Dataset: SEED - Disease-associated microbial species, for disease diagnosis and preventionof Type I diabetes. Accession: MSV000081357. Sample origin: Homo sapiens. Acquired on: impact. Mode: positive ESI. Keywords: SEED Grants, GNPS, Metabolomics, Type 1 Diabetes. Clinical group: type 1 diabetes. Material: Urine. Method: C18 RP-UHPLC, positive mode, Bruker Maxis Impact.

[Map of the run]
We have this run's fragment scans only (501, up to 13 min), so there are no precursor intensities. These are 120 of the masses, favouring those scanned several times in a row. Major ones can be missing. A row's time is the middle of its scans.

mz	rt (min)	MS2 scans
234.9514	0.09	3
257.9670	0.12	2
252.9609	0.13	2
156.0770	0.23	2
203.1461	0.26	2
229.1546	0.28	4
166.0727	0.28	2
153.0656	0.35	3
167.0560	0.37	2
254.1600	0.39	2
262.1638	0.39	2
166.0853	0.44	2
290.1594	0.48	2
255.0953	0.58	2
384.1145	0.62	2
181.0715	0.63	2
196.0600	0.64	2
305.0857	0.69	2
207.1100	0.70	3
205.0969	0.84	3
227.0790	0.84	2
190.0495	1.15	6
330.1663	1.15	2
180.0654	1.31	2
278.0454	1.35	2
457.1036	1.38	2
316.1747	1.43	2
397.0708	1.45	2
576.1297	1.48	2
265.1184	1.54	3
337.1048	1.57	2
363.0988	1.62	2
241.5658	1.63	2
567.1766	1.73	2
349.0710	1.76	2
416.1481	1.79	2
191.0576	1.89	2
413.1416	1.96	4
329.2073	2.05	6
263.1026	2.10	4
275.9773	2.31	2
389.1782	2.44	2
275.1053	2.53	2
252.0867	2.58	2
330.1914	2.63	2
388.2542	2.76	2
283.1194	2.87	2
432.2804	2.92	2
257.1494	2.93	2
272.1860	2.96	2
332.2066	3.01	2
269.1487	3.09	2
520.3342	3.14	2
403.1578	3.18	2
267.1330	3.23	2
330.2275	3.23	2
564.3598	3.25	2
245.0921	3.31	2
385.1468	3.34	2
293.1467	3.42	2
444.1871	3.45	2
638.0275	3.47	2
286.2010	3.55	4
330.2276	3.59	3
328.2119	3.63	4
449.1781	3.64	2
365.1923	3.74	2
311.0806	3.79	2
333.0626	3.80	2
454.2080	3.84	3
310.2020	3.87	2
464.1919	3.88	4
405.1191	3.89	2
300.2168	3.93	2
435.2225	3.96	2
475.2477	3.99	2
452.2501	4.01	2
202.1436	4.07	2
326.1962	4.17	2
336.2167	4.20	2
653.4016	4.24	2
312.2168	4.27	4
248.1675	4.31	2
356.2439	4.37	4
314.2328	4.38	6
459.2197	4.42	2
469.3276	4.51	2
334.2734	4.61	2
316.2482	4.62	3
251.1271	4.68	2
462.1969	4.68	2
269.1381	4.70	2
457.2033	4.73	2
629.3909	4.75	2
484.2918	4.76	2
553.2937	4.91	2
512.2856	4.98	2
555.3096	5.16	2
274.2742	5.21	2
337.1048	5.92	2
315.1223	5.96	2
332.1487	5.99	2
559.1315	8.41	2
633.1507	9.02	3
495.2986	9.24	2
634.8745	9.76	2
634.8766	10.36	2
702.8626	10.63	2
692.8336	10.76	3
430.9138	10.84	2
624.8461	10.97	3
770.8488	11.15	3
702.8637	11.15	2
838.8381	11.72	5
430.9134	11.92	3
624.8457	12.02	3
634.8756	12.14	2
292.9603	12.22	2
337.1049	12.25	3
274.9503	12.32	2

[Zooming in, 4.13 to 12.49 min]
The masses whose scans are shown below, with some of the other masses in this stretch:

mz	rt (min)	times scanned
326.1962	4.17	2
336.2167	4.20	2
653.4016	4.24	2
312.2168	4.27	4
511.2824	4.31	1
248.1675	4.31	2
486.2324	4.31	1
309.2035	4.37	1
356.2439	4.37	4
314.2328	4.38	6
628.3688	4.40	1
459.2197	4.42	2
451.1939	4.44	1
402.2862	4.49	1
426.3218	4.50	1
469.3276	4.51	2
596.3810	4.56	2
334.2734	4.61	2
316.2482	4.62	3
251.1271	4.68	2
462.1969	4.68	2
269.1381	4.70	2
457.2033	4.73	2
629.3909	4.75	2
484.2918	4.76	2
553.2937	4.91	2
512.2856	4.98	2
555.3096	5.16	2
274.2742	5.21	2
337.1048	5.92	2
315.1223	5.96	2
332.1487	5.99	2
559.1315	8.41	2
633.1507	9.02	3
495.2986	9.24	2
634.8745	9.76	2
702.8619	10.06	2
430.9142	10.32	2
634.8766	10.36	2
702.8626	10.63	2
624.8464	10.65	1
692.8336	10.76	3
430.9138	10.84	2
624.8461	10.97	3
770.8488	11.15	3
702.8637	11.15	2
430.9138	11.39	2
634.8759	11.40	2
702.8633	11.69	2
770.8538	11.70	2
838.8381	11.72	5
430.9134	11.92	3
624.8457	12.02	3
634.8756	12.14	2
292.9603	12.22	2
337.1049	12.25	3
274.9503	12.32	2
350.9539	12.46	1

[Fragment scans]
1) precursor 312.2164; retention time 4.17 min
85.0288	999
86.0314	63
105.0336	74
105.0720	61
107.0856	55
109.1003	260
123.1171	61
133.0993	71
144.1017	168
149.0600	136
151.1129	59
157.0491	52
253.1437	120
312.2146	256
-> [M+H]+ of CAR 10:2, C17H29NO4 (rule-based lipid annotation).
Fragment ions: 85.0288 C4H5O2+ | 105.0336 C7H5O+ | 107.0856 C8H11+ | 109.1003 C8H13+ | 123.1171 C9H15+ | 144.1017 C7H14NO2+ | 149.0600 C9H9O2+ | 151.1129 C10H15O+ | 157.0491 C7H9O4+ | 253.1437 C14H21O4+ (C3H9N lost) | 312.2146 C17H30NO4+ (precursor)

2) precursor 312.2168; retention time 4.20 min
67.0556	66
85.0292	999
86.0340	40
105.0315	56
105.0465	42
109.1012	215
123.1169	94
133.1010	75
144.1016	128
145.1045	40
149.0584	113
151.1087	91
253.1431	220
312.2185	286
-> CAR 10:2, C17H29NO4, [M+H]+; acylcarnitine by its class-specific fragments.
Fragment ions: 67.0556 C5H7+ | 85.0292 C4H5O2+ | 109.1012 C8H13+ | 123.1169 C9H15+ | 133.1010 C10H13+ | 144.1016 C7H14NO2+ | 149.0584 C9H9O2+ | 253.1431 C14H21O4+ (C3H9N lost) | 312.2185 C17H30NO4+ (precursor)

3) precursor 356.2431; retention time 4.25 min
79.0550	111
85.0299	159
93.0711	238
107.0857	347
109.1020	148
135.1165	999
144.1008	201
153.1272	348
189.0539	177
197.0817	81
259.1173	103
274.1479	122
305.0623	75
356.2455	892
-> Ion formula C19H34NO5+; adduct and structure open.
Fragment ions: 79.0550 C6H7+ | 93.0711 C7H9+ | 107.0857 C8H11+ | 109.1020 C8H13+ | 135.1165 C10H15+ | 144.1008 C7H14NO2+ | 153.1272 C10H17O+ | 189.0539 C11H9O3+ | 197.0817 C10H13O4+ | 356.2455 C19H34NO5+ (precursor)

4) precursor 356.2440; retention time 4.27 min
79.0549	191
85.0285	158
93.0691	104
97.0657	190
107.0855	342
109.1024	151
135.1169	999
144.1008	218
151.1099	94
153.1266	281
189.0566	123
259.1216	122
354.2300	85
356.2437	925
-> Ion formula C19H34NO5+; adduct and structure open.
Fragment ions: 79.0549 C6H7+ | 85.0285 C4H5O2+ | 93.0691 C7H9+ | 97.0657 C6H9O+ | 107.0855 C8H11+ | 109.1024 C8H13+ | 135.1169 C10H15+ | 144.1008 C7H14NO2+ | 153.1266 C10H17O+ | 356.2437 C19H34NO5+ (precursor)

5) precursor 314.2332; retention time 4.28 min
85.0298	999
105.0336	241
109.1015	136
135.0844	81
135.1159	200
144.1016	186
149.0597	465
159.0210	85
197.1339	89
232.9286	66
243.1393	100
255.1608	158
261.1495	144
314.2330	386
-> Fragments are those of a acylcarnitine. Mass fits CAR 10:1, C17H31NO4, as [M+H]+.
Fragment ions: 105.0336 C7H5O+ | 109.1015 C8H13+ | 135.1159 C10H15+ | 144.1016 C7H14NO2+ | 149.0597 C9H9O2+ | 197.1339 C15H17+ | 255.1608 C14H23O4+ (C3H9N lost) | 314.2330 C17H32NO4+ (precursor)

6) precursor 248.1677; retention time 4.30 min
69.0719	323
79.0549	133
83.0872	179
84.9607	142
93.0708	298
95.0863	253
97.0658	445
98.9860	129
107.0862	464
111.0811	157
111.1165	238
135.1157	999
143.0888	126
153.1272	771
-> Ion formula C12H26NO2S+; adduct and structure open. A better scan would help confirm this.
Fragment ions: 79.0549 C6H7+ | 93.0708 C7H9+ | 95.0863 C7H11+ | 97.0658 C6H9O+ | 107.0862 C8H11+ | 111.0811 C7H11O+ | 111.1165 C8H15+ | 135.1157 C10H15+ | 143.0888 C8H15S+ | 153.1272 C10H17O+

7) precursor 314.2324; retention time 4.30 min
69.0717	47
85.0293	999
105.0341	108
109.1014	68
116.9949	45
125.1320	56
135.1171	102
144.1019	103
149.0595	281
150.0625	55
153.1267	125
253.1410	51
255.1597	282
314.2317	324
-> Fragments are those of a acylcarnitine. Mass fits CAR 10:1, C17H31NO4, as [M+H]+. The chain is known only by its carbons and double bonds.
Fragment ions: 85.0293 C4H5O2+ | 105.0341 C7H5O+ | 109.1014 C8H13+ | 125.1320 C9H17+ | 135.1171 C10H15+ | 144.1019 C7H14NO2+ | 149.0595 C9H9O2+ | 153.1267 C10H17O+ | 255.1597 C14H23O4+ (C3H9N lost) | 314.2317 C17H32NO4+ (precursor)

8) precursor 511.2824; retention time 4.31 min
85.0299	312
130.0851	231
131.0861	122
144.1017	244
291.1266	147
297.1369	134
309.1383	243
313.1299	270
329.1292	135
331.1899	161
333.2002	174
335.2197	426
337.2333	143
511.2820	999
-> By mass alone: 131.0861 C10H11+. Formula: undetermined. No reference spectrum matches.

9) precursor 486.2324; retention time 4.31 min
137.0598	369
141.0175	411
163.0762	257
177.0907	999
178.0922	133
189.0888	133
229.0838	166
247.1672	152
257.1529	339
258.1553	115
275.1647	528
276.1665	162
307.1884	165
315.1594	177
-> C23H36NO10+; most likely C23H32O10 as [M+NH4]+. No structure assigned.
Fragment ions: 137.0598 C8H9O2+ | 141.0175 C6H5O4+ | 163.0762 C10H11O2+ | 177.0907 C11H13O2+ | 257.1529 C17H21O2+ | 275.1647 C17H23O3+ | 307.1884 C18H27O4+

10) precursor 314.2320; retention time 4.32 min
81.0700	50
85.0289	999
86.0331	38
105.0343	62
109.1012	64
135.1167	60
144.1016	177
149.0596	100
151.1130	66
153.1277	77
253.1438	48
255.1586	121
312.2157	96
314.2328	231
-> Lipid: CAR 10:1 (C17H31NO4, [M+H]+). The chain is known only by its carbons and double bonds.
Fragment ions: 81.0700 C6H9+ | 85.0289 C4H5O2+ | 105.0343 C7H5O+ | 109.1012 C8H13+ | 135.1167 C10H15+ | 144.1016 C7H14NO2+ | 149.0596 C9H9O2+ | 151.1130 C10H15O+ | 153.1277 C10H17O+ | 255.1586 C14H23O4+ (C3H9N lost) | 314.2328 C17H32NO4+ (precursor)

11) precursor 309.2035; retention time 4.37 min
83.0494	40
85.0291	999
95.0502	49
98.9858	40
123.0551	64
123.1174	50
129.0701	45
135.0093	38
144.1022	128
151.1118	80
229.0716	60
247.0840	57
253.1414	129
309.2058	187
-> Neutral losses: C4H8 to 253.1414. By mass alone: 123.1174 C9H15+, 85.0291 C4H5O2+. Formula: undetermined. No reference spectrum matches.

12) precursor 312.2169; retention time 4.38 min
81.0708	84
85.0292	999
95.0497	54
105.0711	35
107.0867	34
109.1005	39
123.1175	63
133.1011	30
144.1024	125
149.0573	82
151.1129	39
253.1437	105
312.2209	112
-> CAR 10:2, C17H29NO4, [M+H]+; acylcarnitine by its class-specific fragments.
Fragment ions: 81.0708 C6H9+ | 85.0292 C4H5O2+ | 95.0497 C6H7O+ | 123.1175 C9H15+ | 144.1024 C7H14NO2+ | 253.1437 C14H21O4+ (C3H9N lost)

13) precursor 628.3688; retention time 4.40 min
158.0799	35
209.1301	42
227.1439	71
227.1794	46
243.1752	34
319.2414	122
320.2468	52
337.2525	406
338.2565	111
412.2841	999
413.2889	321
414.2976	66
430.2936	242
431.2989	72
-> C32H54NO11+; most likely C32H53NO11 as [M+H]+. No structure assigned. Likely class: Steroids and steroid derivatives.
Structure candidates for C32H53NO11 [M+H]+, most likely first: CC(CCC(=O)NCC(=O)O)C1CCC2C3C(O)CC4CC(OC5OC(CO)C(O)C(O)C5O)CCC4(C)C3CC(O)C12C (in silico) 18% | something else 82%
Fragment ions: 227.1439 C16H19O+ | 227.1794 C17H23+ | 319.2414 C24H31+ | 337.2525 C24H33O+ | 430.2936 C26H40NO4+

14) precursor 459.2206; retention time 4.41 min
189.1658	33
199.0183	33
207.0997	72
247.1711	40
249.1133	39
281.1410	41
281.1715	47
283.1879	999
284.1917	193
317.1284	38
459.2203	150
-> C20H36NaO10+; most likely C20H36O10 as [M+Na]+. No structure assigned.
Fragment ions: 207.0997 C10H16NaO3+ | 281.1715 C14H26NaO4+ | 283.1879 C14H28NaO4+ | 459.2203 C20H36NaO10+ (precursor)

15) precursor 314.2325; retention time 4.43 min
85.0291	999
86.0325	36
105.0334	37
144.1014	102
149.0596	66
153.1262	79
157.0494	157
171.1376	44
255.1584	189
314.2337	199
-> Lipid: CAR 10:1 (C17H31NO4, [M+H]+).
Fragment ions: 85.0291 C4H5O2+ | 144.1014 C7H14NO2+ | 149.0596 C9H9O2+ | 153.1262 C10H17O+ | 157.0494 C7H9O4+ | 171.1376 C10H19O2+ | 255.1584 C14H23O4+ (C3H9N lost) | 314.2337 C17H32NO4+ (precursor)

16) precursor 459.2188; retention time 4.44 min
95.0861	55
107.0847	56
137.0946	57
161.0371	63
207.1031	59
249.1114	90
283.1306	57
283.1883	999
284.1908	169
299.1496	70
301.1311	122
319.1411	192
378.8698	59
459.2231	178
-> C20H36NaO10+; most likely C20H36O10 as [M+Na]+. No structure assigned. A better scan would help confirm this.
Fragment ions: 95.0861 C7H11+ | 107.0847 C8H11+ | 137.0946 C7H14NaO+ | 207.1031 C12H15O3+ | 283.1883 C14H28NaO4+ | 299.1496 C15H23O6+ | 319.1411 C14H23O8+ | 459.2231 C20H36NaO10+ (precursor)

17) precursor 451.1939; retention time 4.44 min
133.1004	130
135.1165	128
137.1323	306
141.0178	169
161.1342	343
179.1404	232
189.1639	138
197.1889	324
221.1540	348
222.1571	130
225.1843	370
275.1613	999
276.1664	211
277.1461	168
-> C21H32NaO9+; most likely C21H32O9 as [M+Na]+. No structure assigned.
Fragment ions: 133.1004 C10H13+ | 135.1165 C10H15+ | 137.1323 C10H17+ | 141.0178 C6H5O4+ | 179.1404 C10H20NaO+ | 189.1639 C14H21+ | 197.1889 C13H25O+ | 221.1540 C14H21O2+ | 275.1613 C15H24NaO3+

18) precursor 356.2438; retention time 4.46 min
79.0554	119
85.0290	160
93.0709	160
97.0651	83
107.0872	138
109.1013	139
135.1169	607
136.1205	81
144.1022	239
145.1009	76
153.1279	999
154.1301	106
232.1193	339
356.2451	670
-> C19H34NO5+; most likely C19H33NO5 as [M+H]+. No structure assigned. Likely class: Fatty Acyls.
Fragment ions: 79.0554 C6H7+ | 85.0290 C4H5O2+ | 93.0709 C7H9+ | 97.0651 C6H9O+ | 109.1013 C8H13+ | 135.1169 C10H15+ | 144.1022 C7H14NO2+ | 145.1009 C11H13+ | 153.1279 C10H17O+ | 232.1193 C10H18NO5+ | 356.2451 C19H34NO5+ (precursor)

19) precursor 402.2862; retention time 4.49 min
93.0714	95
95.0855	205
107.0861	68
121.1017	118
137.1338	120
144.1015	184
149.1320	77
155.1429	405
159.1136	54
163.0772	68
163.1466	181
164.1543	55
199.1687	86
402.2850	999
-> C21H40NO6+; most likely C21H39NO6 as [M+H]+. No structure assigned.
Fragment ions: 95.0855 C7H11+ | 107.0861 C8H11+ | 121.1017 C9H13+ | 137.1338 C10H17+ | 144.1015 C7H14NO2+ | 149.1320 C11H17+ | 155.1429 C10H19O+ | 199.1687 C12H23O2+ | 402.2850 C21H40NO6+ (precursor)

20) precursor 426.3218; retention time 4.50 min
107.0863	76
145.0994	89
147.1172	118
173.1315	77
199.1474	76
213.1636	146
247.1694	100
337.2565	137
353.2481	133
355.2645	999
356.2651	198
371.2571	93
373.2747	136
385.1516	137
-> [M+NH4]+ of C24H40O5; probably cholic acid, CC(CCC(=O)O)C1CCC2C3C(O)CC4CC(O)CCC4(C)C3CC(O)C12C or a near isomer. Likely class: Steroids and steroid derivatives.
Structure candidates for C24H40O5 [M+NH4]+, most likely first: cholic acid, CC(CCC(=O)O)C1CCC2C3C(O)CC4CC(O)CCC4(C)C3CC(O)C12C 36% | Muricholic acid, CC(CCC(=O)O)C1CCC2C3C(O)C(O)C4CC(O)CCC4(C)C3CCC12C 12% | 1,3,12-Trihydroxycholan-24-oic acid, CC(CCC(=O)O)C1CCC2C3CCC4CC(O)CC(O)C4(C)C3CC(O)C12C 4% | CC(CCC(=O)O)C1CC(O)C2C3CCC4CC(O)CCC4(C)C3C(O)CC12C 4% | something else 44%
Fragment ions: 107.0863 C8H11+ | 147.1172 C11H15+ | 173.1315 C13H17+ | 199.1474 C15H19+ | 213.1636 C16H21+ | 355.2645 C24H35O2+ | 373.2747 C24H37O3+ (2 H2O + NH3 lost)

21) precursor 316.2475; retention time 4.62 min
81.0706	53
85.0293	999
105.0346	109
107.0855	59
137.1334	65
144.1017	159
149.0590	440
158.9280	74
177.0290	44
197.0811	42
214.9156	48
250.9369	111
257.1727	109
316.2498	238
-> CAR 10:0, C17H33NO4, [M+H]+; acylcarnitine by its class-specific fragments.
Fragment ions: 81.0706 C6H9+ | 85.0293 C4H5O2+ | 105.0346 C7H5O+ | 107.0855 C8H11+ | 137.1334 C10H17+ | 144.1017 C7H14NO2+ | 149.0590 C9H9O2+ | 257.1727 C14H25O4+ (C3H9N lost) | 316.2498 C17H34NO4+ (precursor)

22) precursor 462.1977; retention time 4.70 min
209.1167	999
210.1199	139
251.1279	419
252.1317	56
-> C20H32NO11+; most likely C20H28O11 as [M+NH4]+. No structure assigned.
Fragment ions: 209.1167 C12H17O3+ | 251.1279 C14H19O4+

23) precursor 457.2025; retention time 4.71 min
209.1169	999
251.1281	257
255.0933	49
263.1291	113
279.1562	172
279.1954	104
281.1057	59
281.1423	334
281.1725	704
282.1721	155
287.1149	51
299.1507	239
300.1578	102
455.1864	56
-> C20H34NaO10+; most likely C20H34O10 as [M+Na]+. No structure assigned. Likely class: Fatty Acyls. This ion alone may not settle the call.
Fragment ions: 209.1169 C12H17O3+ | 251.1281 C14H19O4+ | 279.1562 C14H24NaO4+ | 281.1725 C14H26NaO4+ | 287.1149 C13H19O7+ | 299.1507 C15H23O6+

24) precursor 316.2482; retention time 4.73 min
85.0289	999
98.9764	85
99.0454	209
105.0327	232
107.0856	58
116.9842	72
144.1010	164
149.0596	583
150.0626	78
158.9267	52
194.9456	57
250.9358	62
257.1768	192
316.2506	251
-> Lipid: CAR 10:0 (C17H33NO4, [M+H]+). The spectrum gives chain length, not branching or attachment site.
Fragment ions: 85.0289 C4H5O2+ | 99.0454 C5H7O2+ | 105.0327 C7H5O+ | 107.0856 C8H11+ | 144.1010 C7H14NO2+ | 149.0596 C9H9O2+ | 257.1768 C14H25O4+ (C3H9N lost) | 316.2506 C17H34NO4+ (precursor)

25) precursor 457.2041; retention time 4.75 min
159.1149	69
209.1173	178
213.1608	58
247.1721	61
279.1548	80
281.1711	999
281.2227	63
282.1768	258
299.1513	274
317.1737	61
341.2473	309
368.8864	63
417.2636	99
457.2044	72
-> C20H34NaO10+; most likely C20H34O10 as [M+Na]+. No structure assigned. Likely class: Fatty Acyls. This ion alone may not settle the call.
Fragment ions: 209.1173 C12H17O3+ | 279.1548 C14H24NaO4+ | 281.1711 C14H26NaO4+ | 299.1513 C15H23O6+ | 457.2044 C20H34NaO10+ (precursor)

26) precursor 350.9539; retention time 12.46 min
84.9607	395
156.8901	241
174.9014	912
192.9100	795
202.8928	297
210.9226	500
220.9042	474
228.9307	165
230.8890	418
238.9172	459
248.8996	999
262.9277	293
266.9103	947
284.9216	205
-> Reads as inorganic or metal-containing ion.

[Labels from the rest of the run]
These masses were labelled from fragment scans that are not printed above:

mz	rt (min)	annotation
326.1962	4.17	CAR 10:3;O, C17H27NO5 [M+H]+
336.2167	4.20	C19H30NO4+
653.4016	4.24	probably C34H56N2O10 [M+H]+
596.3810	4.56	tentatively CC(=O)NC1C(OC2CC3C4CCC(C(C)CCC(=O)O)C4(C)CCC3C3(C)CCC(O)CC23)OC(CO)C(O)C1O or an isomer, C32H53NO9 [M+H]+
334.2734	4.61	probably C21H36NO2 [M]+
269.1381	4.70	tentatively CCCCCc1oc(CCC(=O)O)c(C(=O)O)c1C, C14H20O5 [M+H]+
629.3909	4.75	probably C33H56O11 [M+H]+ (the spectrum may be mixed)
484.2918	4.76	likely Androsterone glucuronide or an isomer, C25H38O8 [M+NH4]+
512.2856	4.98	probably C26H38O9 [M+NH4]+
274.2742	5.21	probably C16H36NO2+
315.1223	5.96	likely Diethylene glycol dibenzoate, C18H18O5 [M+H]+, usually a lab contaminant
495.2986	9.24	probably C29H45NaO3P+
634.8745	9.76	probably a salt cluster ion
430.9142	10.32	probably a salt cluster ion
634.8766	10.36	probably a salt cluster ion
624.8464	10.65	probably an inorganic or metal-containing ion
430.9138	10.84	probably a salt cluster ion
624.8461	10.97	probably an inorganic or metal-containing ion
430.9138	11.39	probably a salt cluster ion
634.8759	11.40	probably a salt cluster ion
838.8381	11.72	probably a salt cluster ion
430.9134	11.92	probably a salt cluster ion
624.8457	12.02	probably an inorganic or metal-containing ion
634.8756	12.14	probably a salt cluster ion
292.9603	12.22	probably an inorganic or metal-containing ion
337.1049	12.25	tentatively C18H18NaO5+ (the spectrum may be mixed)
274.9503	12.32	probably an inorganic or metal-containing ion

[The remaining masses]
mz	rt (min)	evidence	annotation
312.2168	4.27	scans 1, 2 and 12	CAR 10:2, C17H29NO4 [M+H]+
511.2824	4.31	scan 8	unassigned
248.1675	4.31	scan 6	probably C12H26NO2S+
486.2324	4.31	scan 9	probably C23H32O10 [M+NH4]+
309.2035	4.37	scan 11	unassigned
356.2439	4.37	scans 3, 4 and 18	probably C19H33NO5 [M+H]+
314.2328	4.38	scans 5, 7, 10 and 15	CAR 10:1, C17H31NO4 [M+H]+
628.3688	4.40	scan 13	probably C32H53NO11 [M+H]+
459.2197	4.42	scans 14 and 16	probably C20H36O10 [M+Na]+
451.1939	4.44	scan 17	probably C21H32O9 [M+Na]+
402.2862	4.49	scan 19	probably C21H39NO6 [M+H]+
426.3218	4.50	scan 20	likely cholic acid or an isomer, C24H40O5 [M+NH4]+
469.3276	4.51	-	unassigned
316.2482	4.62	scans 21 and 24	CAR 10:0, C17H33NO4 [M+H]+
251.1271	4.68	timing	probably [M+H-H2O]+ of the molecule that gives 269.1381 (tentatively CCCCCc1oc(CCC(=O)O)c(C(=O)O)c1C)
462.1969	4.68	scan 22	probably C20H28O11 [M+NH4]+
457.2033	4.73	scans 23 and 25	probably C20H34O10 [M+Na]+
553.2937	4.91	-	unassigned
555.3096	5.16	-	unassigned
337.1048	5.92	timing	probably [M+Na]+ of the molecule that gives 315.1223 (likely Diethylene glycol dibenzoate), usually a lab contaminant
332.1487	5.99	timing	probably [M+NH4]+ of the molecule that gives 315.1223 (likely Diethylene glycol dibenzoate), usually a lab contaminant
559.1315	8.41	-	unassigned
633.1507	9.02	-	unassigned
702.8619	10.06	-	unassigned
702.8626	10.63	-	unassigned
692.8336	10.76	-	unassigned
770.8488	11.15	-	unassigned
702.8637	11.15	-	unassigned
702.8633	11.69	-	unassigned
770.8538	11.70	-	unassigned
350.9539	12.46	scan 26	probably an inorganic or metal-containing ion

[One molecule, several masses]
- At 4.70 min, 2 masses probably come from one molecule, tentatively CCCCCc1oc(CCC(=O)O)c(C(=O)O)c1C (C14H20O5): 269.1381 [M+H]+ and 251.1271 [M+H-H2O]+.
- At 5.96 min, 3 masses probably come from one molecule, likely Diethylene glycol dibenzoate (C18H18O5), usually a lab contaminant: 315.1223 [M+H]+, 337.1048 [M+Na]+ and 332.1487 [M+NH4]+.